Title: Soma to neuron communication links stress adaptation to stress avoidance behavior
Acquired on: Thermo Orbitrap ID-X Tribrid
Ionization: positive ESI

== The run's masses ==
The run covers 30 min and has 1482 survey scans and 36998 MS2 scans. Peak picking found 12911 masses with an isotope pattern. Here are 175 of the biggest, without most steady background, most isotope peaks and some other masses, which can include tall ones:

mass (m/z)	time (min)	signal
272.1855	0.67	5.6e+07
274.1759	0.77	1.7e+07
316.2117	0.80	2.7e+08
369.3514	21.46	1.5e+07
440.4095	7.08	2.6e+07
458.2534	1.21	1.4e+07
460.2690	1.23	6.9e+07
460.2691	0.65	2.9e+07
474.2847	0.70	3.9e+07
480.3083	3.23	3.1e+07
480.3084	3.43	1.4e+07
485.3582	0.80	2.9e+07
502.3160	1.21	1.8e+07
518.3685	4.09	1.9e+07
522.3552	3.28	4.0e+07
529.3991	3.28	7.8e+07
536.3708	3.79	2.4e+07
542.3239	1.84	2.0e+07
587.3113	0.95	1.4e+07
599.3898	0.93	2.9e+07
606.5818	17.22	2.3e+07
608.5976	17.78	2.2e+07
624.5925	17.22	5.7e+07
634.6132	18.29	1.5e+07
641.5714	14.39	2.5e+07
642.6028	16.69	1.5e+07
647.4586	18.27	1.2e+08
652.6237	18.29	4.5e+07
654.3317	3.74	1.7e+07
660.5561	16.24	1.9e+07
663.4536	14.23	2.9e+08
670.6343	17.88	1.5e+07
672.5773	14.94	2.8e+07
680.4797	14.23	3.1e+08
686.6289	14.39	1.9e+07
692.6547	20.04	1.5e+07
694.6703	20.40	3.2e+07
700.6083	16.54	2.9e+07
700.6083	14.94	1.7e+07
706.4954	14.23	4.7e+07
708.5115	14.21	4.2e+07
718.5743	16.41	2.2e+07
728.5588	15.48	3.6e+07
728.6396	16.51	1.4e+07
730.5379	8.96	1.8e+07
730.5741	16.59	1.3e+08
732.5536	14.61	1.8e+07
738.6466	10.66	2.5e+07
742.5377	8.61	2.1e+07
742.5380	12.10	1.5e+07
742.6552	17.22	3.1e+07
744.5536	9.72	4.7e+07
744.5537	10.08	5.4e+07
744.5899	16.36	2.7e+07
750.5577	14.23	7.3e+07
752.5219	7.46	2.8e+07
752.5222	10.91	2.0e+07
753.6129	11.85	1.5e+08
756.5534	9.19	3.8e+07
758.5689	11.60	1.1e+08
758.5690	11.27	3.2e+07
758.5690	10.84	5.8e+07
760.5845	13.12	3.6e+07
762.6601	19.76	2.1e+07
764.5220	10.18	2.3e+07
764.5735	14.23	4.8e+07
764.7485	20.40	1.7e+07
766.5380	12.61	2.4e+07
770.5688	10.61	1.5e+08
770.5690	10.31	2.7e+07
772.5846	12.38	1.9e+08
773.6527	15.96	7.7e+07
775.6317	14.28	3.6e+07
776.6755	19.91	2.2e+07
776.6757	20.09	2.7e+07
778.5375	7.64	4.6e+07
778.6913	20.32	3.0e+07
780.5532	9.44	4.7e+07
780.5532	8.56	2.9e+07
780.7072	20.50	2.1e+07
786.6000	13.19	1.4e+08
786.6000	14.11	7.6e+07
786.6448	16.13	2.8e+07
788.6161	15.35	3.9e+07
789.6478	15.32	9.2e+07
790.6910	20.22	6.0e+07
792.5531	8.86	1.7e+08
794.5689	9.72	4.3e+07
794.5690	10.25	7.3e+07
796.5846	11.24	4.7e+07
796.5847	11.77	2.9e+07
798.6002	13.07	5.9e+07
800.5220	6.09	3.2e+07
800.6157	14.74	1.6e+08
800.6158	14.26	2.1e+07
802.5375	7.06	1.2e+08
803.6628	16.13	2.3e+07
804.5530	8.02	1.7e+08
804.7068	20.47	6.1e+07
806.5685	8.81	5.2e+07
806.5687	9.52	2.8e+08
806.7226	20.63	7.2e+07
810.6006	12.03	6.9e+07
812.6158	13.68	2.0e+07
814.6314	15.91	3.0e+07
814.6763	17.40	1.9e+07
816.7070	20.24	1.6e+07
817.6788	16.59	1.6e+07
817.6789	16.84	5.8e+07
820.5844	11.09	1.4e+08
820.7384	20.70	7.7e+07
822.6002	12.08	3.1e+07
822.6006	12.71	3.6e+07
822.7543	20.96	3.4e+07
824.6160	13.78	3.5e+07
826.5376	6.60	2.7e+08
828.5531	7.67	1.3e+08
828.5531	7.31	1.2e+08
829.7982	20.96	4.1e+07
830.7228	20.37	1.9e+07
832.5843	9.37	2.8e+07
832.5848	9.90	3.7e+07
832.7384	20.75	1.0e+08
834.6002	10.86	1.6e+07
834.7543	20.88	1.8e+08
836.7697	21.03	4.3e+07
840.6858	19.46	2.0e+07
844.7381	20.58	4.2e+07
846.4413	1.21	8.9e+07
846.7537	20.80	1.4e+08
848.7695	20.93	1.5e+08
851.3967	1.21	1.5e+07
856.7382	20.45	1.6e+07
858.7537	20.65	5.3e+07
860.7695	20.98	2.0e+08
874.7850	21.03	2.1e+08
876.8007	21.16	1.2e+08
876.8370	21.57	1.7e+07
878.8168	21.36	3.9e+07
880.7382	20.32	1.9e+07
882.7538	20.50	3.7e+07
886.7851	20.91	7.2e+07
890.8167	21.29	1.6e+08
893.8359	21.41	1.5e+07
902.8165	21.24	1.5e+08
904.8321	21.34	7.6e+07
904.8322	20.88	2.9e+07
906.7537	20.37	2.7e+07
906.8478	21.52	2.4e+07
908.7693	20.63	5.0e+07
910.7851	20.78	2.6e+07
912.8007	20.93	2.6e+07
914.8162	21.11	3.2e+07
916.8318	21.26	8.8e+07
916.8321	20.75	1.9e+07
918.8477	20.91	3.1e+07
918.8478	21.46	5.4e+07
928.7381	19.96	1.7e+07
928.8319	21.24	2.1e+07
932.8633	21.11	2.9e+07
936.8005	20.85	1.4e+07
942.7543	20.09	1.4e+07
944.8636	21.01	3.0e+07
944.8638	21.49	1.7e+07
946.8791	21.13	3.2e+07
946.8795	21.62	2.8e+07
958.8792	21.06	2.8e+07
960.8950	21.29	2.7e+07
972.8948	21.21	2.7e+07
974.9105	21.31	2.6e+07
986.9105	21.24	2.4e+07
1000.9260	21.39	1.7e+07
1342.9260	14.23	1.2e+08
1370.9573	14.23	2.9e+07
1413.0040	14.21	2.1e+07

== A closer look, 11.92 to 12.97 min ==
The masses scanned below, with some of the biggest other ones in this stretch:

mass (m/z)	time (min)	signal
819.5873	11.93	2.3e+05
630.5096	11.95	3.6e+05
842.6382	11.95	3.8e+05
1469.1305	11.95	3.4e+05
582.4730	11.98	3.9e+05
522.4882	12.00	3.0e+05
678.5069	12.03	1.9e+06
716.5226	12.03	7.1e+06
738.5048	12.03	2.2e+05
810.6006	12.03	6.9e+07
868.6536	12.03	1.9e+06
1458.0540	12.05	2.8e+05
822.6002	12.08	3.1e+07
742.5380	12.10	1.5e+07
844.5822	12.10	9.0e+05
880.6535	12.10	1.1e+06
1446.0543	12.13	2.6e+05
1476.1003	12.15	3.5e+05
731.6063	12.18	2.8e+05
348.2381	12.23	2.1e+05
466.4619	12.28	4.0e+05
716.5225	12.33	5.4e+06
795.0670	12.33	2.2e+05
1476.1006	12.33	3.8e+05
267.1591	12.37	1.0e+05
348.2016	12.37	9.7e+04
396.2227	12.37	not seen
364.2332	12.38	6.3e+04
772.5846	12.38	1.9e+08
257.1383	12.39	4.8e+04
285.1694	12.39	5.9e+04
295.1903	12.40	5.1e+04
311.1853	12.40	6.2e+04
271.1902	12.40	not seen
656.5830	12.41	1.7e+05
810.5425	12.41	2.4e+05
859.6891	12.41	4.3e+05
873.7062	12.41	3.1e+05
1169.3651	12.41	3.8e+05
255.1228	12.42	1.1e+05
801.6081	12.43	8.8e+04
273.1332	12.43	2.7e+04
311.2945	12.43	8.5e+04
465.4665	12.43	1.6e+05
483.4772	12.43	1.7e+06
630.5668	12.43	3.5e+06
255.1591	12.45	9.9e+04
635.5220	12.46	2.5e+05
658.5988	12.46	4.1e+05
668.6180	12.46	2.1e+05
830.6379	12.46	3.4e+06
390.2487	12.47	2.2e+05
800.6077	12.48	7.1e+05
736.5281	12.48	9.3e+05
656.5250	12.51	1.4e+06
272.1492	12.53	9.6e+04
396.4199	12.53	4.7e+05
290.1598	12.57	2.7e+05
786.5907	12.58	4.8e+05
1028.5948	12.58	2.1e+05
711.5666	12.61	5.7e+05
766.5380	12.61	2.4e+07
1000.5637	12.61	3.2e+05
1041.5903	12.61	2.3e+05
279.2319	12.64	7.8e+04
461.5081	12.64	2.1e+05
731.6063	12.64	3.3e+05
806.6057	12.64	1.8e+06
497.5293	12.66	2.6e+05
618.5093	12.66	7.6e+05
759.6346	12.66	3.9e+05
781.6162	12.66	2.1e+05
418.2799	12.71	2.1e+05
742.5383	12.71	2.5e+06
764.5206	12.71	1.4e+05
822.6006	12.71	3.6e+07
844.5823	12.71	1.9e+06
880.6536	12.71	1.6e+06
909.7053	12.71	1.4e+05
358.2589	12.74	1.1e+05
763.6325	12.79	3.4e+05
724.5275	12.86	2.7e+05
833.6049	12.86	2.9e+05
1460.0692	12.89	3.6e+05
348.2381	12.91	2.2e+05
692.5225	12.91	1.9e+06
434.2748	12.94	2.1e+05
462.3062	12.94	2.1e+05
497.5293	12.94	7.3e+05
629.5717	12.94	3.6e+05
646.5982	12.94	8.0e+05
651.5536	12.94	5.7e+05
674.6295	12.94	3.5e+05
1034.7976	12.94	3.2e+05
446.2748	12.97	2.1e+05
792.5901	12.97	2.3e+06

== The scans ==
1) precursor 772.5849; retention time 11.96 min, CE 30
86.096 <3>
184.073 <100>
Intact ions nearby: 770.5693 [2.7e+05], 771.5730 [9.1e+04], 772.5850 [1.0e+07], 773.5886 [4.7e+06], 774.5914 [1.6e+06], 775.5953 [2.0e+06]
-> Ion C43H83NO8P+, likely [M+H]+ of C43H82NO8P; structure open. Estimated probability 0.99. Likely class: Glycerophospholipids.
Peak formulas, by exact mass: 184.073 C5H15NO4P+

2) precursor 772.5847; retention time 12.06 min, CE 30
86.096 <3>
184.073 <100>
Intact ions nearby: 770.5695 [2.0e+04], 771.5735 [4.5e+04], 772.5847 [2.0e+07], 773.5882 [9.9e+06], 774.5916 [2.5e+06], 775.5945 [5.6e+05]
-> Ion C43H83NO8P+, likely [M+H]+ of C43H82NO8P; structure open. Estimated probability 0.99.
Peak formulas, by exact mass: 184.073 C5H15NO4P+

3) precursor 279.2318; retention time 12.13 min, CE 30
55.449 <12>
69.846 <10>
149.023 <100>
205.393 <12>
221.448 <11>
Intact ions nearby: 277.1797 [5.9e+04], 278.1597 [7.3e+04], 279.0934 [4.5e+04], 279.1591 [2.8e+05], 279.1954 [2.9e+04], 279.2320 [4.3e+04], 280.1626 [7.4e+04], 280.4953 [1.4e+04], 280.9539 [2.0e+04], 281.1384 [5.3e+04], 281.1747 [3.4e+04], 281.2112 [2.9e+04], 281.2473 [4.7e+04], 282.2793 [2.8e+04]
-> Ion formula probably C18H31O2+. Another ion of the same compound would help confirm this. Much of the strong signal is not assigned to this ion. The spectrum may be mixed.

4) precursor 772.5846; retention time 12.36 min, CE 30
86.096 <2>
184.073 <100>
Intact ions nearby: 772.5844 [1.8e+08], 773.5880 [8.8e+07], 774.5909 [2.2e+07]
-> Ion C43H83NO8P+, likely [M+H]+ of C43H82NO8P; structure open. Estimated probability 0.99. Likely class: Glycerophospholipids.
Peak formulas, by exact mass: 184.073 C5H15NO4P+

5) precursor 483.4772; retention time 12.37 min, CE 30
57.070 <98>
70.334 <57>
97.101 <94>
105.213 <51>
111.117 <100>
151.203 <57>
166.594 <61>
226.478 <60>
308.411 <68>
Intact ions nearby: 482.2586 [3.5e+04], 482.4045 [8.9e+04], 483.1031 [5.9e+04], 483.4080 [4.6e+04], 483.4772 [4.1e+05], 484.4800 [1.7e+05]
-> Ion formula probably C31H63O3+. This scan alone may not settle the call. Much of the strong signal is not assigned to this ion.

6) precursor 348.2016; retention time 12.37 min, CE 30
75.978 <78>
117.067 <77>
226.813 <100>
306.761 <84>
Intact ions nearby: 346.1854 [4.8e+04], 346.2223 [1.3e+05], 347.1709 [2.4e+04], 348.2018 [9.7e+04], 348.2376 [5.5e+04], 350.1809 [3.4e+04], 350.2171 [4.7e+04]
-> Ion formula probably C16H30NO7+. Another ion of the same compound would help confirm this. Much of the strong signal is not assigned to this ion.

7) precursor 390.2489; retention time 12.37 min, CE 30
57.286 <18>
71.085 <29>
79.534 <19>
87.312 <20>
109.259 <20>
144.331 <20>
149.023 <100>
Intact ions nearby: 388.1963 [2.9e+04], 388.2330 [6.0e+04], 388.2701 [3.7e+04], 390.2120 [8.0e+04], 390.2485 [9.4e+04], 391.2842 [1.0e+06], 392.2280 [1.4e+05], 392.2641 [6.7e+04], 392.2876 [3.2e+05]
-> Ion formula probably C19H36NO7+. Another ion of the same compound would help confirm this. Estimated probability 0.84.
Peak formulas, by exact mass: 71.085 C5H11+ | 149.023 C8H5O3+

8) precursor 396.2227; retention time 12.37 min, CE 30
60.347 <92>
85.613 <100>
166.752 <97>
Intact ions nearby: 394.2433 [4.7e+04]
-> Ion formula probably C17H34NO9+. Another ion of the same compound would help confirm this. Much of the strong signal is not assigned to this ion.

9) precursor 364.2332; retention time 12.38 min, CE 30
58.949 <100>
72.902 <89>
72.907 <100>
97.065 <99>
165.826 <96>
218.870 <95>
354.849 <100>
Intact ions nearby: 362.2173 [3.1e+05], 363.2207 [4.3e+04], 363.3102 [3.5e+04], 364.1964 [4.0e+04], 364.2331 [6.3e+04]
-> Ion formula probably C17H34NO7+. Another ion of the same compound would help confirm this. Much of the strong signal is not assigned to this ion.

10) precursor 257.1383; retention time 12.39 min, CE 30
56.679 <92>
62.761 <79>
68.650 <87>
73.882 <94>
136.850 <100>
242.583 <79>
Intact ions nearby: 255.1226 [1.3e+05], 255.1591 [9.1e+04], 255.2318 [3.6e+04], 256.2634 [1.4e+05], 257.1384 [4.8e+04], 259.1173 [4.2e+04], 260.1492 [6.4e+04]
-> Ion formula probably C13H21O5+. Another ion of the same compound would help confirm this. Much of the strong signal is not assigned to this ion.

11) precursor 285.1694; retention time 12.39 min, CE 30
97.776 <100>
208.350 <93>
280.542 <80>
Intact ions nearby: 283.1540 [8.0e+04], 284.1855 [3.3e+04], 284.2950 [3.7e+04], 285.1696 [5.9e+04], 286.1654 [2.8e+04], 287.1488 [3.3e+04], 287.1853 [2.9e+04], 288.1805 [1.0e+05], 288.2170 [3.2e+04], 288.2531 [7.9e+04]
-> Composition C15H25O5+; not identified further. Another ion of the same compound would help confirm this. Much of the strong signal is not assigned to this ion.

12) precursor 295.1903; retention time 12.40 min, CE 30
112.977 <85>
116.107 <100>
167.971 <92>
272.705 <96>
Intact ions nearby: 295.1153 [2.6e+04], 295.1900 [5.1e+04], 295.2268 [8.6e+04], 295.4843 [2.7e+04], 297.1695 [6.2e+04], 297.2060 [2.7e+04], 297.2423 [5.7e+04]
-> Ion formula probably C17H27O4+. This scan alone may not settle the call. Much of the strong signal is not assigned to this ion. The spectrum may be mixed.

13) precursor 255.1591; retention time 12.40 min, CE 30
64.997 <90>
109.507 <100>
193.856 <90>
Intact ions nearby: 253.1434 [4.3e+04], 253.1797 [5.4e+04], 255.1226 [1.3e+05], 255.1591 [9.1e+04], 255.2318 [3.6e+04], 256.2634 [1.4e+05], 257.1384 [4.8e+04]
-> Ion formula probably C14H23O4+. This scan alone may not settle the call. Much of the strong signal is not assigned to this ion. The spectrum may be mixed.

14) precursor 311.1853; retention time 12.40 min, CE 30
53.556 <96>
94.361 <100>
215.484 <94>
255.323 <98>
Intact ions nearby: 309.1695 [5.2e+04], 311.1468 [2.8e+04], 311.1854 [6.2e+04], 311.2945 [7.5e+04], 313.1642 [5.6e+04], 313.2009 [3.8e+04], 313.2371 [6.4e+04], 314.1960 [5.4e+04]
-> Ion formula probably C17H27O5+. Another ion of the same compound would help confirm this. Much of the strong signal is not assigned to this ion. The spectrum may be mixed.

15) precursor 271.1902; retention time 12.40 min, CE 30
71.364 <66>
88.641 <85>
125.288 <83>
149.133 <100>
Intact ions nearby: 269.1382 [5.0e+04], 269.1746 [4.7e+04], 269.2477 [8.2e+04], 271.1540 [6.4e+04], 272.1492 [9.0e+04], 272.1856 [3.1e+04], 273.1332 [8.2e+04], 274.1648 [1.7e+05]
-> Ion formula probably C15H27O4+. Another ion of the same compound would help confirm this. Much of the strong signal is not assigned to this ion.

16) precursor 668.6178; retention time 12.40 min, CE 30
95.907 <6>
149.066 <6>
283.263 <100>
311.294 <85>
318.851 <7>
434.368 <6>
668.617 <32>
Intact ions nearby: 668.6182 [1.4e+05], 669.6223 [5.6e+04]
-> Composition C41H82NO5+; not identified further. This scan alone may not settle the call. Estimated probability 0.94.
Peak formulas, by exact mass: 283.263 C18H35O2+ | 311.294 C20H39O2+ | 668.617 C41H82NO5+ precursor

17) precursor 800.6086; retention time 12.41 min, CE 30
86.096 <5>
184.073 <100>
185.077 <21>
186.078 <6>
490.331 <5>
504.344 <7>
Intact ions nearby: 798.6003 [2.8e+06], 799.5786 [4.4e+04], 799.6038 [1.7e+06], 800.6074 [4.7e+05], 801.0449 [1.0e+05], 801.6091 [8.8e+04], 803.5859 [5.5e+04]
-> Ion formula probably C45H85NO8P+.

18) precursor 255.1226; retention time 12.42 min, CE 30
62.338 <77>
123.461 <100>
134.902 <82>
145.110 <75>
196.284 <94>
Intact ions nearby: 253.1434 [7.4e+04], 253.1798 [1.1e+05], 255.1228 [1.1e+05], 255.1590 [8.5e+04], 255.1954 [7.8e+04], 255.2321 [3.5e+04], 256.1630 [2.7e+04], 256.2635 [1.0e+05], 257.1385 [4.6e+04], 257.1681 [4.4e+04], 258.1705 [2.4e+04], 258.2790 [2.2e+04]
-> Ion formula probably C13H19O5+. Another ion of the same compound would help confirm this. Much of the strong signal is not assigned to this ion. The spectrum may be mixed.

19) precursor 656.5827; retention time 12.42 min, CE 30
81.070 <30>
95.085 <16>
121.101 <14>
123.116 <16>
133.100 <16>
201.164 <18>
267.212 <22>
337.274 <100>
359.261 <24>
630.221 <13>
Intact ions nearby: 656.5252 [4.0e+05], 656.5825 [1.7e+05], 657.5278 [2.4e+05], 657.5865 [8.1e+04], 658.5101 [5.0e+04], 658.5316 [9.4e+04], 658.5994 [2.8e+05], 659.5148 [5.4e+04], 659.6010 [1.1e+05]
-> Ion formula probably C39H78NO6+. This spectrum alone may not be enough to confirm it. Estimated probability 0.71. The spectrum may be mixed.
Peak formulas, by exact mass: 81.070 C6H9+ | 95.085 C7H11+ | 121.101 C9H13+ | 123.116 C9H15+ | 133.100 C10H13+ | 201.164 C15H21+ | 337.274 C21H37O3+

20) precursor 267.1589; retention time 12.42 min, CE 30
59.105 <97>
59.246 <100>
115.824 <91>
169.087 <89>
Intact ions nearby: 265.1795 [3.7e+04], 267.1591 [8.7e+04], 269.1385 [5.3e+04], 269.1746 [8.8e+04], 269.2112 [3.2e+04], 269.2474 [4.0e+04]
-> Composition C15H23O4+; not identified further. This scan alone may not settle the call. Much of the strong signal is not assigned to this ion.

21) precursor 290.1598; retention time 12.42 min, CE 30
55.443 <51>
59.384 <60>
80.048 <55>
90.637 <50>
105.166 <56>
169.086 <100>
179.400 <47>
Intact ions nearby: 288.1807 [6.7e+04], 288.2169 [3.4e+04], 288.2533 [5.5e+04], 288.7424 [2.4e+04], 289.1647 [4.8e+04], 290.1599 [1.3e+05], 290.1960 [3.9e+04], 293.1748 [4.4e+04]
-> Ion formula probably C13H24NO6+. This scan alone may not settle the call. Much of the strong signal is not assigned to this ion.

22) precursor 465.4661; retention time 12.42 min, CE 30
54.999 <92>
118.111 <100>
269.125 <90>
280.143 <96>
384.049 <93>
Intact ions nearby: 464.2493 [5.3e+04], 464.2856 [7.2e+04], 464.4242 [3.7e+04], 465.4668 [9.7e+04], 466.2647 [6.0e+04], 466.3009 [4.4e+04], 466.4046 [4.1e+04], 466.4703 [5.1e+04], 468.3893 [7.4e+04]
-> Ion formula probably C31H61O2+. Another ion of the same compound would help confirm this. Much of the strong signal is not assigned to this ion.

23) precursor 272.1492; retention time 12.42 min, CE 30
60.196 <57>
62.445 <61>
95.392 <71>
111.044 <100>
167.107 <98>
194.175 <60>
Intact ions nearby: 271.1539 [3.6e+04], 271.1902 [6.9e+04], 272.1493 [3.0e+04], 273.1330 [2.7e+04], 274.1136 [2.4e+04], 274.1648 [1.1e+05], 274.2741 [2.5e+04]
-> Composition C13H22NO5+; not identified further. This scan alone may not settle the call. Much of the strong signal is not assigned to this ion.

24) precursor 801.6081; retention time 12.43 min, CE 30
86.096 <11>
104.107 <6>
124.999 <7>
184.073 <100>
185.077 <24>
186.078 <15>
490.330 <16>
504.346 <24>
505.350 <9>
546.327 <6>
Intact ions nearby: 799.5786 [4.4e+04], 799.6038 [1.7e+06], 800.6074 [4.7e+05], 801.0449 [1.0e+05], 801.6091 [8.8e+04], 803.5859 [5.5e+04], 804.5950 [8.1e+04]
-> Ion formula probably C42H87N2NaO8P+. This spectrum alone may not be enough to confirm it. Estimated probability 0.53. The spectrum may be mixed.
Peak formulas, by exact mass: 86.096 C5H12N+ | 104.107 C5H14NO+ | 490.330 C25H49NO6P+

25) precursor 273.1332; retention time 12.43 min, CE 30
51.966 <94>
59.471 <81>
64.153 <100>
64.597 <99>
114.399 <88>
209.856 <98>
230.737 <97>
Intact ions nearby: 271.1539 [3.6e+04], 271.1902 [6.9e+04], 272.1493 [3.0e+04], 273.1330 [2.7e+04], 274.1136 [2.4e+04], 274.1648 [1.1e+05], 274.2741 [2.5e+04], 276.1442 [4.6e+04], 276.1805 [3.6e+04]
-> Ion formula probably C13H21O6+. Another ion of the same compound would help confirm this. Much of the strong signal is not assigned to this ion.

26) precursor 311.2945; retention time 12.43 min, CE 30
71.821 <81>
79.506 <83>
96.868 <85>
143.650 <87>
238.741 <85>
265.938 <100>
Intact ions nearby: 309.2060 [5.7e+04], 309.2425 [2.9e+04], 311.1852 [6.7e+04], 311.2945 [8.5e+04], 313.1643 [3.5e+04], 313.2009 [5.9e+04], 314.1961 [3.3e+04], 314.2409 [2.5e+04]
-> Ion formula probably C20H39O2+. May be an in-source fragment. Much of the strong signal is not assigned to this ion.

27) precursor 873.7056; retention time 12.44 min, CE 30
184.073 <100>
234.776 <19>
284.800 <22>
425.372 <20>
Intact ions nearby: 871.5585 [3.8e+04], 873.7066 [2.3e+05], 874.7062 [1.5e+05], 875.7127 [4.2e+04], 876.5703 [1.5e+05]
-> Ion formula probably C49H98N2O8P+.
Peak formulas, by exact mass: 184.073 C5H15NO4P+ | 425.372 C25H49N2O3+

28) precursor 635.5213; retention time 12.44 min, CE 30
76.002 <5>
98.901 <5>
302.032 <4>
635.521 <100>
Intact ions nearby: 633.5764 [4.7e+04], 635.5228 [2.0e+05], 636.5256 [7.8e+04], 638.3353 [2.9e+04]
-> Composition C37H72NaO6+; not identified further. Another ion of the same compound would help confirm this.

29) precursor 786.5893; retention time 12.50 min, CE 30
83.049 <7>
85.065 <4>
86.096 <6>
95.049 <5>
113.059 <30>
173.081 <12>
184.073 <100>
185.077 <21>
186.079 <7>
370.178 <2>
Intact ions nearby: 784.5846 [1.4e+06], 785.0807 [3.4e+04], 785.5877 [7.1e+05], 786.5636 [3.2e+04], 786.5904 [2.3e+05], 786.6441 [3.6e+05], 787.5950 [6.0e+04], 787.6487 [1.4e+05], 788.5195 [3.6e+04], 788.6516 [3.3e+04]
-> Fragments with one fitting formula: 173.081 C8H13O4+, 113.059 C6H9O2+, 95.049 C6H7O+, 86.096 C5H12N+, 83.049 C5H7O+. No formula scored well. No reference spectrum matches. The spectrum may be mixed.

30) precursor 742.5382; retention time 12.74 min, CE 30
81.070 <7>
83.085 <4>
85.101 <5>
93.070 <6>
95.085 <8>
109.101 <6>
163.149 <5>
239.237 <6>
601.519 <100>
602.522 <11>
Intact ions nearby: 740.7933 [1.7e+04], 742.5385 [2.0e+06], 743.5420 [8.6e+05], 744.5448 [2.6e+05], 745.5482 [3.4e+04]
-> Fragments are those of a phosphatidylethanolamine. Mass fits PE 36:3, C41H76NO8P, as [M+H]+. Sum composition; the individual chains are not resolved.
Peak formulas, by exact mass: 81.070 C6H9+ | 83.085 C6H11+ | 85.101 C6H13+ | 93.070 C7H9+ | 95.085 C7H11+ | 109.101 C8H13+ | 163.149 C12H19+ | 239.237 C16H31O+ | 601.519 C39H69O4+

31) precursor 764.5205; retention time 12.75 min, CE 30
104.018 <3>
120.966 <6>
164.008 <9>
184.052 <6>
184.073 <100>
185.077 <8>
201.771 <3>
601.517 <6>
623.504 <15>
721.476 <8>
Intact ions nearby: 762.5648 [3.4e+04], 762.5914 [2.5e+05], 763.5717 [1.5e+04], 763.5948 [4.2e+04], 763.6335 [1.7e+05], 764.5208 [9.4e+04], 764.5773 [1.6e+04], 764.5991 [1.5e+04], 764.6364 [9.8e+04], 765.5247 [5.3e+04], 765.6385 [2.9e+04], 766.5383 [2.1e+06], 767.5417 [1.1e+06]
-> Appears at about the same time as scan 30, and the two masses fit one molecule, C41H76NO8P, as [M+H]+ there and [M+Na]+ here. That would make the ion C41H76NNaO8P+.
Peak formulas, by exact mass: 164.008 C2H8NNaO4P+ | 623.504 C37H70NO4P+• | 721.476 C39H71NaO8P+ loss of C2H5N

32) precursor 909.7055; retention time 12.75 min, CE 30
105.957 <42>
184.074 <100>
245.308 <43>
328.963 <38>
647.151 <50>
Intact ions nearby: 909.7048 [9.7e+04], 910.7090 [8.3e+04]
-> Ion formula probably C52H98N2O8P+. This scan alone may not settle the call. Much of the strong signal is not assigned to this ion.

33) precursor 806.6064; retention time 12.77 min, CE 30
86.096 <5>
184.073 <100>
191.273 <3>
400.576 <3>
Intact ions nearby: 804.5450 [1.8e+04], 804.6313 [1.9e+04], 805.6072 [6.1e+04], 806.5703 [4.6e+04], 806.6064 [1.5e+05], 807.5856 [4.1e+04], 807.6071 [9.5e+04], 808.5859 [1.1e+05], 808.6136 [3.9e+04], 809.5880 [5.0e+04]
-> Ion formula probably C47H85NO7P+.
Peak formulas, by exact mass: 86.096 C5H12N+ | 184.073 C5H15NO4P+

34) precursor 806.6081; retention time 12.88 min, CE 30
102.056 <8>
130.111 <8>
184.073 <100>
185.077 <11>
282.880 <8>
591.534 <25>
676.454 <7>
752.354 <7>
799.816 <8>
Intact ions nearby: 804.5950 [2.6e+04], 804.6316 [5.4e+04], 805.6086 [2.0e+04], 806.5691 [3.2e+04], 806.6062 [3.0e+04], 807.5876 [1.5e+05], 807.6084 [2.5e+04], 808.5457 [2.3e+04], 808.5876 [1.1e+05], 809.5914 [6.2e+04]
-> Ion C47H85NO7P+, likely [M+H]+ of C47H84NO7P; structure open. Estimated probability 0.91. Likely class: Glycerophospholipids. This scan alone may not settle the call. The spectrum may be mixed.
Peak formulas, by exact mass: 102.056 C4H8NO2+ | 184.073 C5H15NO4P+ | 591.534 C38H71O4+

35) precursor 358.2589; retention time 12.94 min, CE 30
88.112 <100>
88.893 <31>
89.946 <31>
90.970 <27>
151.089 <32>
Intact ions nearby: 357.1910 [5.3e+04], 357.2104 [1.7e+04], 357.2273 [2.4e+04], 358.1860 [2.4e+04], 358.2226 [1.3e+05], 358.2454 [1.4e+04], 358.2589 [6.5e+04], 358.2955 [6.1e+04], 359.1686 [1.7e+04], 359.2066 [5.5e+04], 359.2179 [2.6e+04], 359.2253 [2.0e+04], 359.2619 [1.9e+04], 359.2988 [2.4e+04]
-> Ion formula probably C19H36NO5+. This scan alone may not settle the call. Much of the strong signal is not assigned to this ion. The spectrum may be mixed.

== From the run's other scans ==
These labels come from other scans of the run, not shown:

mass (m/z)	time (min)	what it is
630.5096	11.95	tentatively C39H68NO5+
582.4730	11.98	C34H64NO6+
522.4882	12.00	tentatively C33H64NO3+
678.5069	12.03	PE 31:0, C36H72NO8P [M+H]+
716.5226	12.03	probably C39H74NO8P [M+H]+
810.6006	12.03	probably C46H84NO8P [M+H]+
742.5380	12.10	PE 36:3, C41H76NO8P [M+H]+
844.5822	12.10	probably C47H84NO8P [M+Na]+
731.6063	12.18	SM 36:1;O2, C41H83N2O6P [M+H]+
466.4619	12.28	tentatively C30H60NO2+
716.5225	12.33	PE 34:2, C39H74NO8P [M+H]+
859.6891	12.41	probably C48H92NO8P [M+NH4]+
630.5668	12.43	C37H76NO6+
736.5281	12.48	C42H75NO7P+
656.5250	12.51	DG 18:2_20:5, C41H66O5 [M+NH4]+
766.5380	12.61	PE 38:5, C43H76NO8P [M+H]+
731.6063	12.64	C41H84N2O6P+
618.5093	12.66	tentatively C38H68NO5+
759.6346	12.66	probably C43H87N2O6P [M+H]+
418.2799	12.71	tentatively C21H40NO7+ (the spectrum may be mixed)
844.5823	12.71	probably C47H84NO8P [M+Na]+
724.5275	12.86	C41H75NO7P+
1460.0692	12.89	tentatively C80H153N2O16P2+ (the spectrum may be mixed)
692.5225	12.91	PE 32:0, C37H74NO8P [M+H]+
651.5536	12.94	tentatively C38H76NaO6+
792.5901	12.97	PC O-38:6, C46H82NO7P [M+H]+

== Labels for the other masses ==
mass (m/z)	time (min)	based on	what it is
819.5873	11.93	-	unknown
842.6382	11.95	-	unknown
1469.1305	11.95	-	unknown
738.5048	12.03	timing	probably [M+Na]+ of the molecule that gives 716.5226 (C39H74NO8P)
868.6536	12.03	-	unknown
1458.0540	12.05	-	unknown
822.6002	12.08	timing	probably [M+H]+ of the molecule that gives 844.5822 (C47H84NO8P)
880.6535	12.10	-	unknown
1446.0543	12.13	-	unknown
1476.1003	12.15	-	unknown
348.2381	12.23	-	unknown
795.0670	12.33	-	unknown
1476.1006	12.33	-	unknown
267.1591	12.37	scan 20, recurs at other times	probably C15H23O4+ (the spectrum may be mixed) (perhaps background, or a peak's tail)
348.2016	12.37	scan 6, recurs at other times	tentatively C16H30NO7+ (the spectrum may be mixed) (perhaps background, or a peak's tail)
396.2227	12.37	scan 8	tentatively C17H34NO9+ (the spectrum may be mixed) (not in the survey scan, so doubtful)
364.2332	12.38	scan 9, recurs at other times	tentatively C17H34NO7+ (the spectrum may be mixed) (perhaps background, or a peak's tail)
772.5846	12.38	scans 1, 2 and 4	probably C43H82NO8P [M+H]+
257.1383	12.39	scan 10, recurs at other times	tentatively C13H21O5+ (the spectrum may be mixed) (perhaps background, or a peak's tail)
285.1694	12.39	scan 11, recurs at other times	probably C15H25O5+ (the spectrum may be mixed) (perhaps background, or a peak's tail)
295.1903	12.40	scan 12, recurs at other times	tentatively C17H27O4+ (the spectrum may be mixed) (perhaps background, or a peak's tail)
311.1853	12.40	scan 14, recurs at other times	tentatively C17H27O5+ (the spectrum may be mixed) (perhaps background, or a peak's tail)
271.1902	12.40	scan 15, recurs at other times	tentatively C15H27O4+ (the spectrum may be mixed) (not in the survey scan, so doubtful) (perhaps background, or a peak's tail)
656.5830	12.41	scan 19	tentatively C39H78NO6+ (the spectrum may be mixed)
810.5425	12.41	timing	probably [M+K]+ of the molecule that gives 772.5846 (C43H82NO8P)
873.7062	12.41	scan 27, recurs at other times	tentatively C49H98N2O8P+ (perhaps background, or a peak's tail)
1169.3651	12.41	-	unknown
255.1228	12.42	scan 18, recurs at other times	tentatively C13H19O5+ (the spectrum may be mixed) (perhaps background, or a peak's tail)
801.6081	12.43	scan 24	tentatively C42H87N2NaO8P+ (the spectrum may be mixed)
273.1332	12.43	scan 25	tentatively C13H21O6+ (the spectrum may be mixed)
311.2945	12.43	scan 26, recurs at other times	tentatively C20H39O2+ (the spectrum may be mixed) (perhaps background, or a peak's tail)
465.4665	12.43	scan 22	tentatively C31H61O2+ (the spectrum may be mixed)
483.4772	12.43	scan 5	tentatively C31H63O3+ (the spectrum may be mixed)
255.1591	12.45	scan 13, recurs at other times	tentatively C14H23O4+ (the spectrum may be mixed) (perhaps background, or a peak's tail)
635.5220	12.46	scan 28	probably C37H72NaO6+
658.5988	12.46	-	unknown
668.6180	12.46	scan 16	probably C41H82NO5+
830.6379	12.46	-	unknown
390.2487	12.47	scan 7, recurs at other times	tentatively C19H36NO7+ (perhaps background, or a peak's tail)
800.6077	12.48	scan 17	perhaps an isotope peak of C45H85NO8P+
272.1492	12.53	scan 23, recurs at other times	probably C13H22NO5+ (the spectrum may be mixed) (perhaps background, or a peak's tail)
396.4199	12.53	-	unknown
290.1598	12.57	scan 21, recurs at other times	tentatively C13H24NO6+ (the spectrum may be mixed) (perhaps background, or a peak's tail)
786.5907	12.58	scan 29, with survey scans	probably an isotope peak of 784.5847
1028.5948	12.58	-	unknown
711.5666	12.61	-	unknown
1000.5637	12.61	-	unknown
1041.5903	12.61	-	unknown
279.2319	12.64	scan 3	tentatively C18H31O2+ (the spectrum may be mixed)
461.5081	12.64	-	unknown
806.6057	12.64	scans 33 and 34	probably C47H84NO7P [M+H]+ (the spectrum may be mixed)
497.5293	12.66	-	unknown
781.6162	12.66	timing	probably [M+Na]+ of the molecule that gives 759.6346 (C43H87N2O6P)
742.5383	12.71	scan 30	PE 36:3, C41H76NO8P [M+H]+
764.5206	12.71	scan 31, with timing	probably [M+Na]+ of the molecule that gives 742.5383 (PE 36:3)
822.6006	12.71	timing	probably [M+H]+ of the molecule that gives 844.5823 (C47H84NO8P)
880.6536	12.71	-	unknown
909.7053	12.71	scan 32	tentatively C52H98N2O8P+ (the spectrum may be mixed)
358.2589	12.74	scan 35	tentatively C19H36NO5+ (the spectrum may be mixed)
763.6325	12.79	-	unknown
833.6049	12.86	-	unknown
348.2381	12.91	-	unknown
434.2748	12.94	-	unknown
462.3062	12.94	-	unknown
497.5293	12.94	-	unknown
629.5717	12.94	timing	probably [M+H]+ of the molecule that gives 651.5536 (tentatively C38H76O6)
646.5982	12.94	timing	probably [M+NH4]+ of the molecule that gives 651.5536 (tentatively C38H76O6)
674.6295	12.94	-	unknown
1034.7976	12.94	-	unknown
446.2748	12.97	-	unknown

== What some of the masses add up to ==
- At 12.03 min, 2 masses probably come from one molecule, C39H74NO8P: 716.5226 [M+H]+ and 738.5048 [M+Na]+.
- At 12.10 min, 2 masses probably come from one molecule, C47H84NO8P: 844.5822 [M+Na]+ and 822.6002 [M+H]+.
- At 12.38 min, 2 masses probably come from one molecule, C43H82NO8P: 772.5846 [M+H]+ and 810.5425 [M+K]+.
- At 12.66 min, 2 masses probably come from one molecule, C43H87N2O6P: 759.6346 [M+H]+ and 781.6162 [M+Na]+.
- At 12.71 min, 2 masses probably come from one molecule, PE 36:3 (C41H76NO8P): 742.5383 [M+H]+ and 764.5206 [M+Na]+.
- At 12.71 min, 2 masses probably come from one molecule, C47H84NO8P: 844.5823 [M+Na]+ and 822.6006 [M+H]+.
- At 12.94 min, 3 masses probably come from one molecule, C38H76O6: 651.5536 [M+Na]+, 629.5717 [M+H]+ and 646.5982 [M+NH4]+.